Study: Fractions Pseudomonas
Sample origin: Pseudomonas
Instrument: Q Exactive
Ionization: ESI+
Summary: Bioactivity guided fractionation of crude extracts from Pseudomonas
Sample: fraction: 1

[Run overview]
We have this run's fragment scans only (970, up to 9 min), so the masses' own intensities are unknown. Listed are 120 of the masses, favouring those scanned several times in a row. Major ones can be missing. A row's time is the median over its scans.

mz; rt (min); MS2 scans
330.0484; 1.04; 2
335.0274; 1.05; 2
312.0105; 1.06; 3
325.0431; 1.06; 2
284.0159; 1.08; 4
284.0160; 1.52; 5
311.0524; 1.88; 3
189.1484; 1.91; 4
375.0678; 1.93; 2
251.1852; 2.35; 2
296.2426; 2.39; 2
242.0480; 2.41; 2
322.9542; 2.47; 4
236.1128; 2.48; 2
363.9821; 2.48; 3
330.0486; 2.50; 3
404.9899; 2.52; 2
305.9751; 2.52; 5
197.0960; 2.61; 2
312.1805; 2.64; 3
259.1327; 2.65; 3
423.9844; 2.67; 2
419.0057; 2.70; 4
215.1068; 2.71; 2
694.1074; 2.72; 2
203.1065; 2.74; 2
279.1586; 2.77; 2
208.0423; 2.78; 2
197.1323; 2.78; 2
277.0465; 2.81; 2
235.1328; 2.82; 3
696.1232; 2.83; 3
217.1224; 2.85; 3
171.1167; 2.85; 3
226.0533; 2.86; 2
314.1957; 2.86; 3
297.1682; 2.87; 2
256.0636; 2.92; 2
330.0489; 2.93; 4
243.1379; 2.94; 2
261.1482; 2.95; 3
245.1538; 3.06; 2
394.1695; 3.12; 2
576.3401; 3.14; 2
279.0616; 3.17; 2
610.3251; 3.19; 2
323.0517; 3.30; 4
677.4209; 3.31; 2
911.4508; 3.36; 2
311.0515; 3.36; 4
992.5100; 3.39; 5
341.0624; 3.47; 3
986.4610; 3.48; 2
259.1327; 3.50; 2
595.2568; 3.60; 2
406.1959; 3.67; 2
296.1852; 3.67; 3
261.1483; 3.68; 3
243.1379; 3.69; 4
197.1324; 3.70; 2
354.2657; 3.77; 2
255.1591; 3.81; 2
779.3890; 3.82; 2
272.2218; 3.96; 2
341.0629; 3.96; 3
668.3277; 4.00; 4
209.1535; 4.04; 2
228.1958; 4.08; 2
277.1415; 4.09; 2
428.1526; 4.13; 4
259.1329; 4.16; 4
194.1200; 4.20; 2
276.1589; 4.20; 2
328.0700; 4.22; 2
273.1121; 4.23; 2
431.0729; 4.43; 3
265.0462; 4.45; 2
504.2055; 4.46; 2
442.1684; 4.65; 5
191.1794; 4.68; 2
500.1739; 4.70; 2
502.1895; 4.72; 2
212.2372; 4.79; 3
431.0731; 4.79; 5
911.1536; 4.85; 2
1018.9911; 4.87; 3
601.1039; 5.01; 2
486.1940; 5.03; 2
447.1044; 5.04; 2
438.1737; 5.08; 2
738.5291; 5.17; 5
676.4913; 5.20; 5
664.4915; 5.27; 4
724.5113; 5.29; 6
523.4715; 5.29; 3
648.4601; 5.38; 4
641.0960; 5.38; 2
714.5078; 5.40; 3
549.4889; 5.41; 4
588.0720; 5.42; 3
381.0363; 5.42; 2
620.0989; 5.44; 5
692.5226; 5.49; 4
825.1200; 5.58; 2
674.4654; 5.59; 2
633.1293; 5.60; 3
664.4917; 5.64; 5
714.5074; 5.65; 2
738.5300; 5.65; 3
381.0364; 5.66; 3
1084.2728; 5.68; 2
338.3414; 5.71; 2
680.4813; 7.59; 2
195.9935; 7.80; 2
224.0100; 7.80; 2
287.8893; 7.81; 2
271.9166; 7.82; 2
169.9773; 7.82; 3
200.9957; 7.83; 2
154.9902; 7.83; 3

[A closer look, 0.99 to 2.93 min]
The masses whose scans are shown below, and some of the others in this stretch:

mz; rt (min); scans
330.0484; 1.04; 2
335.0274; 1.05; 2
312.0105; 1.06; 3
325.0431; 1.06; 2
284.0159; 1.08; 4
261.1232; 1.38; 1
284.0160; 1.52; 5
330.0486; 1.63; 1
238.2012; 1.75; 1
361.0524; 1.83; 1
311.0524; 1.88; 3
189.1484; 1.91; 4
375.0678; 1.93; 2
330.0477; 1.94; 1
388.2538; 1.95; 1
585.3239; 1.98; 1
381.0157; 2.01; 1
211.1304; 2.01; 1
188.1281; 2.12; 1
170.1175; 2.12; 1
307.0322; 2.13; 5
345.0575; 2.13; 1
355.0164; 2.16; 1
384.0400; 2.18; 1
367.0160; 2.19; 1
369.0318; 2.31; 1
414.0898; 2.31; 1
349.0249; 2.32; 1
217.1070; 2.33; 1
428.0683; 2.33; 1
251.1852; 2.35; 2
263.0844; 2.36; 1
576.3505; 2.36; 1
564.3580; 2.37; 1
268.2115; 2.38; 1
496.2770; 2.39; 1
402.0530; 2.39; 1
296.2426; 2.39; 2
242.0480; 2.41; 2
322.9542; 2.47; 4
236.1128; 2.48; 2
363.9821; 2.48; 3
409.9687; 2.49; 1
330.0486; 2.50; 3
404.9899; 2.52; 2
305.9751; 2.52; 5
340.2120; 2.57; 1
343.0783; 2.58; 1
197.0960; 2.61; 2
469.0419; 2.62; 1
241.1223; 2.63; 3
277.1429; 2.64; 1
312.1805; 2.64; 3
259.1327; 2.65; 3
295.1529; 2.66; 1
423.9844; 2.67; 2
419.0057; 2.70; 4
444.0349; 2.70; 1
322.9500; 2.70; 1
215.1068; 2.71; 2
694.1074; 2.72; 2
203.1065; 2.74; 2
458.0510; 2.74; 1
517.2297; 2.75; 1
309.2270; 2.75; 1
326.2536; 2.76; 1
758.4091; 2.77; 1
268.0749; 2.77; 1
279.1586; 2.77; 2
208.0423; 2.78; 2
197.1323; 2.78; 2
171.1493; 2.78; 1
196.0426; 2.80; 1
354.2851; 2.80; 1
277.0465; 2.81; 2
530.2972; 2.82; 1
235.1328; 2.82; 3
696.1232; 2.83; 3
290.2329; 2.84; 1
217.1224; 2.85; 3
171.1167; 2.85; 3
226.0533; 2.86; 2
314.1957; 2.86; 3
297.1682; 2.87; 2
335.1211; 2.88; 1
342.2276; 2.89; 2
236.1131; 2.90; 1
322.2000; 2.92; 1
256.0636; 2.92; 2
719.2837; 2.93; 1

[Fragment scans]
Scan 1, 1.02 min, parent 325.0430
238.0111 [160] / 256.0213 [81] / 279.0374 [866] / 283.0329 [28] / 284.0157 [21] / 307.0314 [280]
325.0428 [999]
Mass differences fit H2O to 307.0314, CH2O2 to 279.0374. Candidate ion formulas, none certain: C9H14N2O9P+, score 0.41; C14H8F3N2O4+, score 0.38; C14H10N2NaO6+, score 0.10. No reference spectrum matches.

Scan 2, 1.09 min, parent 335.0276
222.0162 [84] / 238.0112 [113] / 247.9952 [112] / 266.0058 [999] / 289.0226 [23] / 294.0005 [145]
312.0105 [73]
Likely metal adduct ion. Confidence 0.55.

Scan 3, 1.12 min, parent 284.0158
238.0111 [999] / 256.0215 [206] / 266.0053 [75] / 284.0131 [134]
Mass differences fit CO to 256.0215, CH2O2 to 238.0111. Candidate ion formulas, none certain: C10H10N3O3S2+, score 0.63; C7H11NO9P+, score 0.18; C9H11KNO7+, score 0.09. The first would be C10H9N3O3S2 as [M+H]+. Assuming C10H10N3O3S2+: assigned product ions: 266.0053 C10H8N3O2S2+, 256.0215 C9H10N3O2S2+, 238.0111 C9H8N3OS2+. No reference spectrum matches.

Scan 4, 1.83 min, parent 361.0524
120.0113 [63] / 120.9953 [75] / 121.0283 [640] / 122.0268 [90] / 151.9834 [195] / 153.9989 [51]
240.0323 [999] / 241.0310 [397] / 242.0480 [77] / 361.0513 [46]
Candidate ion formulas, none certain: C13H17N2O6S2+, score 0.87. The first would be C13H16N2O6S2 as [M+H]+. Assuming C13H17N2O6S2+: fragments: 242.0480 C10H12NO4S+, 241.0310 C6H13N2O4S2+, 240.0323 C10H10NO4S+, 153.9989 C3H8NO2S2+, 151.9834 C3H6NO2S2+, 122.0268 C3H8NO2S+, 121.0283 C7H5O2+, 120.9953 C3H5O3S+, 120.0113 C3H6NO2S+. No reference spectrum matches.

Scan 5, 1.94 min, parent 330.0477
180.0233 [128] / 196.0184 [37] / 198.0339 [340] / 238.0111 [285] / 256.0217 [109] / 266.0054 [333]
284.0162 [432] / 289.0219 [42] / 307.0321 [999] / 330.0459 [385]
Likely iron adduct ion: FeC8H20NO9+. Confidence 0.65.

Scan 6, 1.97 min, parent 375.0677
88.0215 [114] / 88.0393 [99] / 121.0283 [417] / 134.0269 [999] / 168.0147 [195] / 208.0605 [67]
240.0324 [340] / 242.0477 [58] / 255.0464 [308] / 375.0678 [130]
C14H19N2O6S2+; most likely C14H18N2O6S2 as [M+H]+. No structure assigned. Confidence 0.99. Class: Carboxylic acids and derivatives.
Assigned peaks:
  88.0215 = C3H6NS+
  88.0393 = C3H6NO2+
  121.0283 = C7H5O2+
  134.0269 = C4H8NO2S+
  168.0147 = C4H10NO2S2+
  208.0605 = C10H10NO4+
  240.0324 = C10H10NO4S+
  242.0477 = C10H12NO4S+
  255.0464 = C7H15N2O4S2+
  375.0678 = precursor

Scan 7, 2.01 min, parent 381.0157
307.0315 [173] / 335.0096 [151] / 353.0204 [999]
Mass differences fit CO to 353.0204, CH2O2 to 335.0096. Candidate ion formulas, none certain: C12H14ClN2O8S+, score 0.19; C17H18BrO3S+, score 0.18; C11H14N2O9PS+, score 0.10. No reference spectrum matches.

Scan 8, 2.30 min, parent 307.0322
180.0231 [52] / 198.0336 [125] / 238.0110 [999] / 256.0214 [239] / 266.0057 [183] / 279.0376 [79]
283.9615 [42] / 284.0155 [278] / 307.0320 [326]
Candidate ion formulas, none certain: C9H12N2O8P+, score 0.60; C10H12ClN2O7+, score 0.08. The first would be C9H11N2O8P as [M+H]+. Assuming C9H12N2O8P+: fragment formulas: 279.0376 C8H12N2O7P+, 266.0057 C7H9NO8P+, 238.0110 C6H9NO7P+. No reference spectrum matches.

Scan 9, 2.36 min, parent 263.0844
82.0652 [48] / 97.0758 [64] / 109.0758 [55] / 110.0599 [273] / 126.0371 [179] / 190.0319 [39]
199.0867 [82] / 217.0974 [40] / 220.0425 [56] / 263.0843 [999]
Candidate ion formulas, none certain: C13H15N2O2S+, score 0.88. Assuming C13H15N2O2S+: assigned ions: 220.0425 C11H10NO2S+, 217.0974 C12H13N2O2+, 199.0867 C12H11N2O+, 190.0319 C10H8NOS+, 126.0371 C6H8NS+, 110.0599 C6H8NO+, 109.0758 C6H9N2+, 97.0758 C5H9N2+, 82.0652 C5H8N+. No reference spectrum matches.

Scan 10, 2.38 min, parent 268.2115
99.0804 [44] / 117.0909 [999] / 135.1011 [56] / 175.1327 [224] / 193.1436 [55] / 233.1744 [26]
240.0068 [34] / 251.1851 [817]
C12H30NO5+; most likely C12H26O5 as [M+NH4]+. No structure assigned. Confidence 0.99. Class: Organooxygen compounds.
Candidates for C12H26O5 [M+NH4]+, with the chance of each:
  3-[3-[3-(3-hydroxypropoxy)propoxy]propoxy]propan-1-ol, OCCCOCCCOCCCOCCCO 0.22
  CC(O)COCC(C)OC(C)COCC(C)O 0.10
  CC(O)COC(C)COCC(C)OCC(C)O 0.03
  not listed 0.65
Assigned peaks:
  99.0804 = C6H11O+
  117.0909 = C6H13O2+
  135.1011 = C6H15O3+
  175.1327 = C9H19O3+
  193.1436 = C9H21O4+
  251.1851 = C12H27O5+

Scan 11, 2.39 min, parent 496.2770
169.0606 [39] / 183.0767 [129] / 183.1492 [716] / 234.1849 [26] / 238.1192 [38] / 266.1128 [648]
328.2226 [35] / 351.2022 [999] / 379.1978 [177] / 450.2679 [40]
C23H38N5O7+; most likely C23H37N5O7 as [M+H]+. No structure assigned. Confidence 0.97. Class: Polypeptides.
Candidates for C23H37N5O7 [M+H]+, with the chance of each:
  CCC(C)C(NC(=O)C1CCCN1C(=O)CNC(=O)C1CCC(=O)N1)C(=O)NC(C(=O)O)C(C)C (in silico) 0.15
  CC(C)CC(NC(=O)C1CCCN1C(=O)CNC(=O)C1CCC(=O)N1)C(=O)NC(C(=O)O)C(C)C (in silico) 0.04
  not listed 0.81
Assigned peaks:
  183.0767 = C8H11N2O3+
  183.1492 = C10H19N2O+
  266.1128 = C12H16N3O4+
  351.2022 = C17H27N4O4+
  379.1978 = C18H27N4O5+

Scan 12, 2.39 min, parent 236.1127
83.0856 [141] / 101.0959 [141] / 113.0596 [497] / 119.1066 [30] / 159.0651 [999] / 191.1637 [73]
Likely triacetin, CC(=O)OCC(COC(C)=O)OC(C)=O (C9H14O6, [M+NH4]+). Confidence 0.88.
Candidates for C9H14O6 [M+NH4]+, with the chance of each:
  triacetin, CC(=O)OCC(COC(C)=O)OC(C)=O 0.88
  not listed 0.12
Assigned peaks:
  83.0856 = C6H11+
  101.0959 = C6H13O+
  113.0596 = C6H9O2+
  159.0651 = C7H11O4+

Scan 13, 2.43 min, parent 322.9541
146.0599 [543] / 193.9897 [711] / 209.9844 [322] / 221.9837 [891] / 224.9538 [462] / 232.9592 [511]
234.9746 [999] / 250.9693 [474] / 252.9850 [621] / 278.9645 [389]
Likely inorganic or metal-containing ion. Confidence 0.80.

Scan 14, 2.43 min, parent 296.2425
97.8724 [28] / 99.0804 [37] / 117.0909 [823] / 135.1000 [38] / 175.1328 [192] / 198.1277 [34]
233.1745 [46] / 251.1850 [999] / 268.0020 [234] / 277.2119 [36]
Tentatively CCOCC(C)OCC(C)OCC(C)OCC(C)O (C14H30O5, [M+NH4]+). Confidence 0.61. Class: Organooxygen compounds.
Candidates for C14H30O5 [M+NH4]+, with the chance of each:
  CCOCC(C)OCC(C)OCC(C)OCC(C)O 0.61
  2-[2-[2-(2-ethoxypropoxy)propoxy]propoxy]propan-1-ol, CCOC(C)COC(C)COC(C)COC(C)CO 0.06
  not listed 0.33
Assigned peaks:
  117.0909 = C6H13O2+
  233.1745 = C12H25O4+
  251.1850 = C12H27O5+

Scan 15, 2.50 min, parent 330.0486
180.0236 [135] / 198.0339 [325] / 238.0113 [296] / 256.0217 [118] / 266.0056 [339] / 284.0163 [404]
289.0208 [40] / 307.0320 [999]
Likely iron adduct ion: FeC8H20NO9+. Confidence 0.65.

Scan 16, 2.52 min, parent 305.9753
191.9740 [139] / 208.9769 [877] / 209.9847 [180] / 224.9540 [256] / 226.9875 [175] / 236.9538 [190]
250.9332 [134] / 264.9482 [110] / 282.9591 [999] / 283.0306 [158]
Likely inorganic or metal-containing ion. Confidence 0.80.

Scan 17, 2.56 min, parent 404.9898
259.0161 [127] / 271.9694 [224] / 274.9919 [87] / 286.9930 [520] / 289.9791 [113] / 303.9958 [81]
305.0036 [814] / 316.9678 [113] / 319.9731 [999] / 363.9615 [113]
Likely iron adduct ion: FeC16H13O9+. Confidence 0.66.

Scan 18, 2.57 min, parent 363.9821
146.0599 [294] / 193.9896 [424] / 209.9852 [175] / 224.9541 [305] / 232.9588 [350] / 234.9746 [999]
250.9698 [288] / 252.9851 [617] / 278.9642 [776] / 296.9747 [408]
Likely inorganic or metal-containing ion. Confidence 0.80.

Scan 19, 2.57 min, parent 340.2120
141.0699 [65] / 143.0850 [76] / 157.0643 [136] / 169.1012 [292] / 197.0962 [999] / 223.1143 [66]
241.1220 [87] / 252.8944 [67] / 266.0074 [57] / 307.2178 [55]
Candidate ion formulas, none certain: C18H30NO5+, score 0.17. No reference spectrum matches.

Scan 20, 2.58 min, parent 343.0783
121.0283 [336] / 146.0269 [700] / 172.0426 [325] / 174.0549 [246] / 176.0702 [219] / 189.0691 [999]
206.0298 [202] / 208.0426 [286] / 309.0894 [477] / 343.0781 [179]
C14H19N2O4S2+; most likely C14H18N2O4S2 as [M+H]+. No structure assigned. Confidence 0.71.
Assigned peaks:
  121.0283 = C7H5O2+
  146.0269 = C5H8NO2S+
  172.0426 = C7H10NO2S+
  174.0549 = C10H8NO2+
  176.0702 = C10H10NO2+
  189.0691 = C7H13N2O2S+
  206.0298 = C7H12NO2S2+
  208.0426 = C10H10NO2S+
  309.0894 = C14H17N2O4S+
  343.0781 = precursor

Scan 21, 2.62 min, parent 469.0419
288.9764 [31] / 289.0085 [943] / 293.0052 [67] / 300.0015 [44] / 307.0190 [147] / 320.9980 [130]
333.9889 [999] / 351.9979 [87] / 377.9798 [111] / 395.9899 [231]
Mass differences fit C3H9NO2 to 377.9798. Candidate ion formulas, none certain: C14H19N2O12P2+, score 0.10. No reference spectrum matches.

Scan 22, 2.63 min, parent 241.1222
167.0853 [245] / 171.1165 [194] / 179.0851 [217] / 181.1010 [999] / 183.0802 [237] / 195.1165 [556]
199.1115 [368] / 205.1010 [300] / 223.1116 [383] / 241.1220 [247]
Ion formula C16H17O2+; adduct and structure open. Confidence 1.00.
Assigned peaks:
  167.0853 = C13H11+
  171.1165 = C13H15+
  179.0851 = C14H11+
  181.1010 = C14H13+
  183.0802 = C13H11O+
  195.1165 = C15H15+
  199.1115 = C14H15O+
  205.1010 = C16H13+
  223.1116 = C16H15O+
  241.1220 = precursor

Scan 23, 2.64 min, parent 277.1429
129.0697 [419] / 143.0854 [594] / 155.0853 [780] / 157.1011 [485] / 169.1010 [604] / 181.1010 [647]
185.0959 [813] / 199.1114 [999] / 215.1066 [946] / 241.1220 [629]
Ion formula C16H21O4+; adduct and structure open. This ion alone may not settle the call. Confidence 0.98.
Assigned peaks:
  129.0697 = C10H9+
  143.0854 = C11H11+
  155.0853 = C12H11+
  157.1011 = C12H13+
  169.1010 = C13H13+
  181.1010 = C14H13+
  185.0959 = C13H13O+
  199.1114 = C14H15O+
  215.1066 = C14H15O2+
  241.1220 = C16H17O2+

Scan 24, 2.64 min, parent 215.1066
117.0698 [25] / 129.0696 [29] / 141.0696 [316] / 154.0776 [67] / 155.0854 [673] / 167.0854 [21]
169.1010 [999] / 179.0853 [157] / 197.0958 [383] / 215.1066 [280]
Ion formula C14H15O2+; adduct and structure open. Confidence 1.00.
Assigned peaks:
  141.0696 = C11H9+
  155.0854 = C12H11+
  169.1010 = C13H13+
  179.0853 = C14H11+
  197.0958 = C14H13O+
  215.1066 = precursor

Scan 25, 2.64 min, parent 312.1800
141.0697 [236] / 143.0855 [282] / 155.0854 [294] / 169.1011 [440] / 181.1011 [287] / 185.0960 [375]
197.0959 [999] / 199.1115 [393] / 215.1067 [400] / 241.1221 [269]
C16H26NO5+; most likely C16H22O5 as [M+NH4]+. No structure assigned. Confidence 0.85.
Assigned peaks:
  141.0697 = C11H9+
  143.0855 = C11H11+
  155.0854 = C12H11+
  169.1011 = C13H13+
  181.1011 = C14H13+
  185.0960 = C13H13O+
  197.0959 = C14H13O+
  199.1115 = C14H15O+
  215.1067 = C14H15O2+
  241.1221 = C16H17O2+

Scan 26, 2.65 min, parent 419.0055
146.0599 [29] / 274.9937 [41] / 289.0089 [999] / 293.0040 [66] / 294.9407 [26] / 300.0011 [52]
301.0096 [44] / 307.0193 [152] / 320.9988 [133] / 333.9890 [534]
Likely iron adduct ion: FeC17H15O9+. Confidence 0.53.

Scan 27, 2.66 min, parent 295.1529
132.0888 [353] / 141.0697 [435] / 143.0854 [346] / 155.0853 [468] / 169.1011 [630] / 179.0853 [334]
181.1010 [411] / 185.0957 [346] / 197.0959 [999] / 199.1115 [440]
Appears at about the same time as scan 25, and the two masses fit one molecule, C16H22O5, as [M+NH4]+ there and [M+H]+ here. So this ion is probably C16H23O5+.
Assigned peaks:
  141.0697 = C11H9+
  143.0854 = C11H11+
  155.0853 = C12H11+
  169.1011 = C13H13+
  179.0853 = C14H11+
  181.1010 = C14H13+
  185.0957 = C13H13O+
  197.0959 = C14H13O+
  199.1115 = C14H15O+

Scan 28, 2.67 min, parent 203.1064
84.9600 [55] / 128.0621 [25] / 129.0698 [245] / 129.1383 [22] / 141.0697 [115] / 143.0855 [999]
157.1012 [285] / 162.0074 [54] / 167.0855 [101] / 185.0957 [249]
Ion formula C13H15O2+; adduct and structure open. Confidence 1.00.
Assigned peaks:
  129.0698 = C10H9+
  141.0697 = C11H9+
  143.0855 = C11H11+
  157.1012 = C12H13+
  167.0855 = C13H11+
  185.0957 = C13H13O+

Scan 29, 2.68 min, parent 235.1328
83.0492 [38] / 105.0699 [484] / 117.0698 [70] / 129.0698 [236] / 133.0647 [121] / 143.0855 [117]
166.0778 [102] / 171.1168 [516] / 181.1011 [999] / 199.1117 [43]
Ion formula C14H19O3+; adduct and structure open. Confidence 1.00.
Assigned peaks:
  105.0699 = C8H9+
  117.0698 = C9H9+
  129.0698 = C10H9+
  133.0647 = C9H9O+
  143.0855 = C11H11+
  166.0778 = C13H10+•
  171.1168 = C13H15+
  181.1011 = C14H13+
  199.1117 = C14H15O+

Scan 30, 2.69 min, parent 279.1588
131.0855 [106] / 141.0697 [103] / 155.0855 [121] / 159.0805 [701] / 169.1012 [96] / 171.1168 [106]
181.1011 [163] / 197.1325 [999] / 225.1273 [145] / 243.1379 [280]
Ion formula C16H23O4+; adduct and structure open. This ion alone may not settle the call. Confidence 0.96.
Assigned peaks:
  131.0855 = C10H11+
  141.0697 = C11H9+
  159.0805 = C11H11O+
  169.1012 = C13H13+
  171.1168 = C13H15+
  181.1011 = C14H13+
  197.1325 = C15H17+
  225.1273 = C16H17O+
  243.1379 = C16H19O2+

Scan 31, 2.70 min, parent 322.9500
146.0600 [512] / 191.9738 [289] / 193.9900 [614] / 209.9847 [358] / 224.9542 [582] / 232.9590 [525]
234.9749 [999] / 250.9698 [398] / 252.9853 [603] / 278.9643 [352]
Likely inorganic or metal-containing ion. Confidence 0.65.

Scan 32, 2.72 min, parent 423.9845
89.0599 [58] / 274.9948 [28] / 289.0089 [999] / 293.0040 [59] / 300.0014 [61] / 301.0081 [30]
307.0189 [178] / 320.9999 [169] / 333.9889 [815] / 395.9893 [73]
Low-mass fragments fit 89.0599 C4H9O2+. Candidate ion formulas, none certain: C17H15BrNO5S+, score 0.42. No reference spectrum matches.

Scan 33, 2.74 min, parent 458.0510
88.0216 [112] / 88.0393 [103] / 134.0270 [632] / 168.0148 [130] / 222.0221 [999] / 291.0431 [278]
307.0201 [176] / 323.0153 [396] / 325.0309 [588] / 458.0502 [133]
C17H20N3O6S3+; most likely C17H19N3O6S3 as [M+H]+. No structure assigned. Confidence 0.98. Class: Carboxylic acids and derivatives.
Assigned peaks:
  88.0216 = C3H6NS+
  88.0393 = C3H6NO2+
  134.0270 = C4H8NO2S+
  168.0148 = C4H10NO2S2+
  222.0221 = C10H8NO3S+
  291.0431 = C13H11N2O4S+
  307.0201 = C13H11N2O3S2+
  323.0153 = C13H11N2O4S2+
  325.0309 = C13H13N2O4S2+
  458.0502 = precursor

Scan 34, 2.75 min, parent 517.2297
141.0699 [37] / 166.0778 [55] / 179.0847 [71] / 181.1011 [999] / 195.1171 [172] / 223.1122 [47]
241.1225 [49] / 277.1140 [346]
Ion formula probably C25H33N4O8+. Confidence 0.51.
Assigned peaks:
  179.0847 = C14H11+
  181.1011 = C14H13+
  195.1171 = C15H15+
  223.1122 = C16H15O+
  241.1225 = C16H17O2+
  277.1140 = C9H17N4O6+

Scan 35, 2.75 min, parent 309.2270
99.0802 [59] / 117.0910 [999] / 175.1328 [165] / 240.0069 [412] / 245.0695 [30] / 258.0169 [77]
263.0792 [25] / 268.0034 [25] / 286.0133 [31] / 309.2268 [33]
Ion formula C15H33O6+; adduct and structure open. This ion alone may not settle the call. Confidence 0.97.
Assigned peaks:
  99.0802 = C6H11O+
  117.0910 = C6H13O2+
  175.1328 = C9H19O3+
  309.2268 = precursor

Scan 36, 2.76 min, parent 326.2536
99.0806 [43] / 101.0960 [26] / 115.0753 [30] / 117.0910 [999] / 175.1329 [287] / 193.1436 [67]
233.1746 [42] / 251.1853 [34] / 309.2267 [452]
[M+NH4]+ of C15H32O6; a weak lead is PPG (5), CC(O)COC(C)COC(C)COC(C)COC(C)CO or something close to it. Confidence 0.57. Class: Organooxygen compounds.
Candidates for C15H32O6 [M+NH4]+, with the chance of each:
  PPG (5), CC(O)COC(C)COC(C)COC(C)COC(C)CO 0.33
  OCCCOCCCOCCCOCCCOCCCO 0.22
  CC(O)COCC(C)OCC(C)OCC(C)OCC(C)O (in silico) 0.06
  CC(O)COC(C)COCC(C)OCC(C)OCC(C)O 0.04
  CC(O)COCC(C)OC(C)COCC(C)OC(C)CO 0.03
  not listed 0.32
Assigned peaks:
  99.0806 = C6H11O+
  117.0910 = C6H13O2+
  175.1329 = C9H19O3+
  193.1436 = C9H21O4+
  233.1746 = C12H25O4+
  309.2267 = C15H33O6+

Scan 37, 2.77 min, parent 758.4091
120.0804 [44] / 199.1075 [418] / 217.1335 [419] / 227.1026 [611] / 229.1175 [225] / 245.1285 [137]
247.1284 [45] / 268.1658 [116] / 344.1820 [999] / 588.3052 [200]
C37H56N7O10+; most likely C37H55N7O10 as [M+H]+. No structure assigned. Confidence 0.82.
Candidates for C37H55N7O10 [M+H]+, with the chance of each:
  CC(NC(=O)C(N)C(C)C)C(=O)N1CCCC1C(=O)NC(Cc1ccccc1)C(=O)N1CCCC1C(=O)NC(CCC(=O)O)C(=O)NC(C(=O)O)C(C)C (in silico) 0.15
  not listed 0.85
Assigned peaks:
  120.0804 = C8H10N+
  199.1075 = C9H15N2O3+
  217.1335 = C13H17N2O+
  227.1026 = C10H15N2O4+
  229.1175 = C10H17N2O4+
  245.1285 = C14H17N2O2+
  247.1284 = C10H19N2O5+
  268.1658 = C13H22N3O3+

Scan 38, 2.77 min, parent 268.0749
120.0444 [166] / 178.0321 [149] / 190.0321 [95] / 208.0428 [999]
C11H14N3O3S+; most likely C11H13N3O3S as [M+H]+. No structure assigned. Confidence 0.85.
Assigned peaks:
  120.0444 = C7H6NO+
  178.0321 = C9H8NOS+
  190.0321 = C10H8NOS+
  208.0428 = C10H10NO2S+

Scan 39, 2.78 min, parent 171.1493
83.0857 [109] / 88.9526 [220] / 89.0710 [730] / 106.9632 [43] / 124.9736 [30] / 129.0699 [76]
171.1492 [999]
C9H19N2O+; most likely C9H18N2O as [M+H]+. No structure assigned. Confidence 0.92.
Candidates for C9H18N2O [M+H]+, with the chance of each:
  2-amino-N-cyclohexylpropanamide, CC(N)C(=O)NC1CCCCC1 0.13
  1-Cyclohexyl-3-ethylurea, CCNC(=O)NC1CCCCC1 0.06
  not listed 0.81
Assigned peaks:
  83.0857 = C6H11+
  89.0710 = C3H9N2O+
  171.1492 = precursor

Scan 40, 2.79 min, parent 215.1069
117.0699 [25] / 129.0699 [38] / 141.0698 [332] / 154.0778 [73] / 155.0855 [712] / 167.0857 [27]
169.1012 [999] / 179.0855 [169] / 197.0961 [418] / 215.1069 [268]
Ion formula C14H15O2+; adduct and structure open. Confidence 1.00.
Assigned peaks:
  141.0698 = C11H9+
  155.0855 = C12H11+
  169.1012 = C13H13+
  179.0855 = C14H11+
  197.0961 = C14H13O+
  215.1069 = precursor

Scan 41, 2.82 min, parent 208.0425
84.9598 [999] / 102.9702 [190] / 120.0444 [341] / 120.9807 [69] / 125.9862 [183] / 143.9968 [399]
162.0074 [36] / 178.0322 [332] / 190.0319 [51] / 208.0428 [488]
Ion formula probably C10H10NO2S+. May be an in-source fragment. Much of the strong signal is not assigned to this ion.

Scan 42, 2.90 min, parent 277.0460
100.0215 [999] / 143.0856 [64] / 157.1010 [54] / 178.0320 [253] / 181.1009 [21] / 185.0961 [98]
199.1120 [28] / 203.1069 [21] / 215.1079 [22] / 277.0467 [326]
Ion formula probably C13H13N2OS2+. Confidence 0.58.
Assigned peaks:
  100.0215 = C4H6NS+
  143.0856 = C11H11+
  157.1010 = C12H13+
  178.0320 = C9H8NOS+
  185.0961 = C13H13O+
  277.0467 = precursor

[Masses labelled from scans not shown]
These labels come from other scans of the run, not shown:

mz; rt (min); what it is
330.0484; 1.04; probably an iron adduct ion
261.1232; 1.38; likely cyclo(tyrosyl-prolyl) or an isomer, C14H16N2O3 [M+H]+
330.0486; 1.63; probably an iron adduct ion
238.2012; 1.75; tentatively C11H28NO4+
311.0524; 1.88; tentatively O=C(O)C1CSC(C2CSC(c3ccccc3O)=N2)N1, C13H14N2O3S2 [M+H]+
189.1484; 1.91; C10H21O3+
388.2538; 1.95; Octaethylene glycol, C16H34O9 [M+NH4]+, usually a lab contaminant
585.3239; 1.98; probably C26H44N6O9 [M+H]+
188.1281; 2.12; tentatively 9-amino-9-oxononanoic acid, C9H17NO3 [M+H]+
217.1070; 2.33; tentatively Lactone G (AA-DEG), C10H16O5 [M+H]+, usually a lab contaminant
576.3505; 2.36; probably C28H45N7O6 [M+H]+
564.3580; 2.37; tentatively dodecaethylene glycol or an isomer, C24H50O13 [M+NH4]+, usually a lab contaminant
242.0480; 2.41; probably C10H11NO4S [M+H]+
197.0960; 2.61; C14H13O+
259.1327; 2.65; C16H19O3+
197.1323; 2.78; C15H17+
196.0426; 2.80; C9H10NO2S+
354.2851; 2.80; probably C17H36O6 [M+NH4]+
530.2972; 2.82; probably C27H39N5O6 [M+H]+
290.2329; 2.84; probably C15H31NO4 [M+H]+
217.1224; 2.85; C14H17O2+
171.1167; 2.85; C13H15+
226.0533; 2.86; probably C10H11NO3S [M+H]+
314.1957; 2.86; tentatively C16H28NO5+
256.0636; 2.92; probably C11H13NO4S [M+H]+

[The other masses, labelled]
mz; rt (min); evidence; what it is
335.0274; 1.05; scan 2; probably a metal adduct ion
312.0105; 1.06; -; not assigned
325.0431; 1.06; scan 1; not assigned
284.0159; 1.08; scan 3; not assigned
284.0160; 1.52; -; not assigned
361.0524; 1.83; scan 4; not assigned
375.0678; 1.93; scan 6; probably C14H18N2O6S2 [M+H]+
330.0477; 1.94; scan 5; probably an iron adduct ion
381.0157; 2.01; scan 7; not assigned
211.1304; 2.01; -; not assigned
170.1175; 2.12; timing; probably [M+H-H2O]+ of the molecule that gives 188.1281 (tentatively 9-amino-9-oxononanoic acid)
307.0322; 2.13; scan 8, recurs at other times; not assigned (perhaps background, or a peak's tail)
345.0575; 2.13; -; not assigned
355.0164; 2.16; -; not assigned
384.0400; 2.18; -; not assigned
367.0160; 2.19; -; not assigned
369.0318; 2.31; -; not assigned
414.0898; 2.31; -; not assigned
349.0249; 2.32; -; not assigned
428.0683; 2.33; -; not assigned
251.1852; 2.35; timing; probably [M+H]+ of the molecule that gives 268.2115 (C12H26O5)
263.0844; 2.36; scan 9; not assigned
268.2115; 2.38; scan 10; probably C12H26O5 [M+NH4]+
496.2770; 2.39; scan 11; probably C23H37N5O7 [M+H]+
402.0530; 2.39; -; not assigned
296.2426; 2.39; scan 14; tentatively CCOCC(C)OCC(C)OCC(C)OCC(C)O, C14H30O5 [M+NH4]+, usually a lab contaminant
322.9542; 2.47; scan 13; probably an inorganic or metal-containing ion
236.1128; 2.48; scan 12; likely triacetin, C9H14O6 [M+NH4]+
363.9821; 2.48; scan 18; probably an inorganic or metal-containing ion
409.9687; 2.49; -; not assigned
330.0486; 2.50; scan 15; probably an iron adduct ion
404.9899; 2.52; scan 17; probably an iron adduct ion
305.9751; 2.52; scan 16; probably an inorganic or metal-containing ion
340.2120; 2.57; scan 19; not assigned
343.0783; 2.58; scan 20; probably C14H18N2O4S2 [M+H]+
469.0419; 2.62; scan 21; not assigned
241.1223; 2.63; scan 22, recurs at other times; C16H17O2+ (perhaps background, or a peak's tail)
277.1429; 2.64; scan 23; probably C16H21O4+
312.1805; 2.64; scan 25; probably C16H22O5 [M+NH4]+
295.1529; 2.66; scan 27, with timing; probably [M+H]+ of the molecule that gives 312.1805 (C16H22O5)
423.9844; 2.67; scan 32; not assigned
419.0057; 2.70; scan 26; probably an iron adduct ion
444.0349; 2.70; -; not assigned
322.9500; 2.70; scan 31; probably an inorganic or metal-containing ion
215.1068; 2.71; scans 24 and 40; C14H15O2+
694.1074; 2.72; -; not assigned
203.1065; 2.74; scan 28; C13H15O2+
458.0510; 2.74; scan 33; probably C17H19N3O6S3 [M+H]+
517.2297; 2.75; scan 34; tentatively C25H33N4O8+
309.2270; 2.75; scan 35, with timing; probably [M+H]+ of the molecule that gives 326.2536 (tentatively PPG (5) or an isomer), usually a lab contaminant
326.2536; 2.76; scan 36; tentatively PPG (5) or an isomer, C15H32O6 [M+NH4]+, usually a lab contaminant
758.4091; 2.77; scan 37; probably C37H55N7O10 [M+H]+
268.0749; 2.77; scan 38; probably C11H13N3O3S [M+H]+
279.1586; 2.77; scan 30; probably C16H23O4+
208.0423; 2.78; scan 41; tentatively C10H10NO2S+ (the spectrum may be mixed)
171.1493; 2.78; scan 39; probably C9H18N2O [M+H]+
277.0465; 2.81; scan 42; tentatively C13H13N2OS2+
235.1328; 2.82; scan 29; C14H19O3+
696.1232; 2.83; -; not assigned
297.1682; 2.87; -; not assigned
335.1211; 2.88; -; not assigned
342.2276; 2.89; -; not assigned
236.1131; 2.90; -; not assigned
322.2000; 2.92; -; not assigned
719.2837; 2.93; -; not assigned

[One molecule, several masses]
- At 2.12 min, 2 masses probably come from one molecule, tentatively 9-amino-9-oxononanoic acid (C9H17NO3): 188.1281 [M+H]+ and 170.1175 [M+H-H2O]+.
- At 2.38 min, 2 masses probably come from one molecule, C12H26O5: 268.2115 [M+NH4]+ and 251.1852 [M+H]+.
- At 2.64 min, 2 masses probably come from one molecule, C16H22O5: 312.1805 [M+NH4]+ and 295.1529 [M+H]+.
- At 2.76 min, 2 masses probably come from one molecule, tentatively PPG (5) or an isomer (C15H32O6), usually a lab contaminant: 326.2536 [M+NH4]+ and 309.2270 [M+H]+.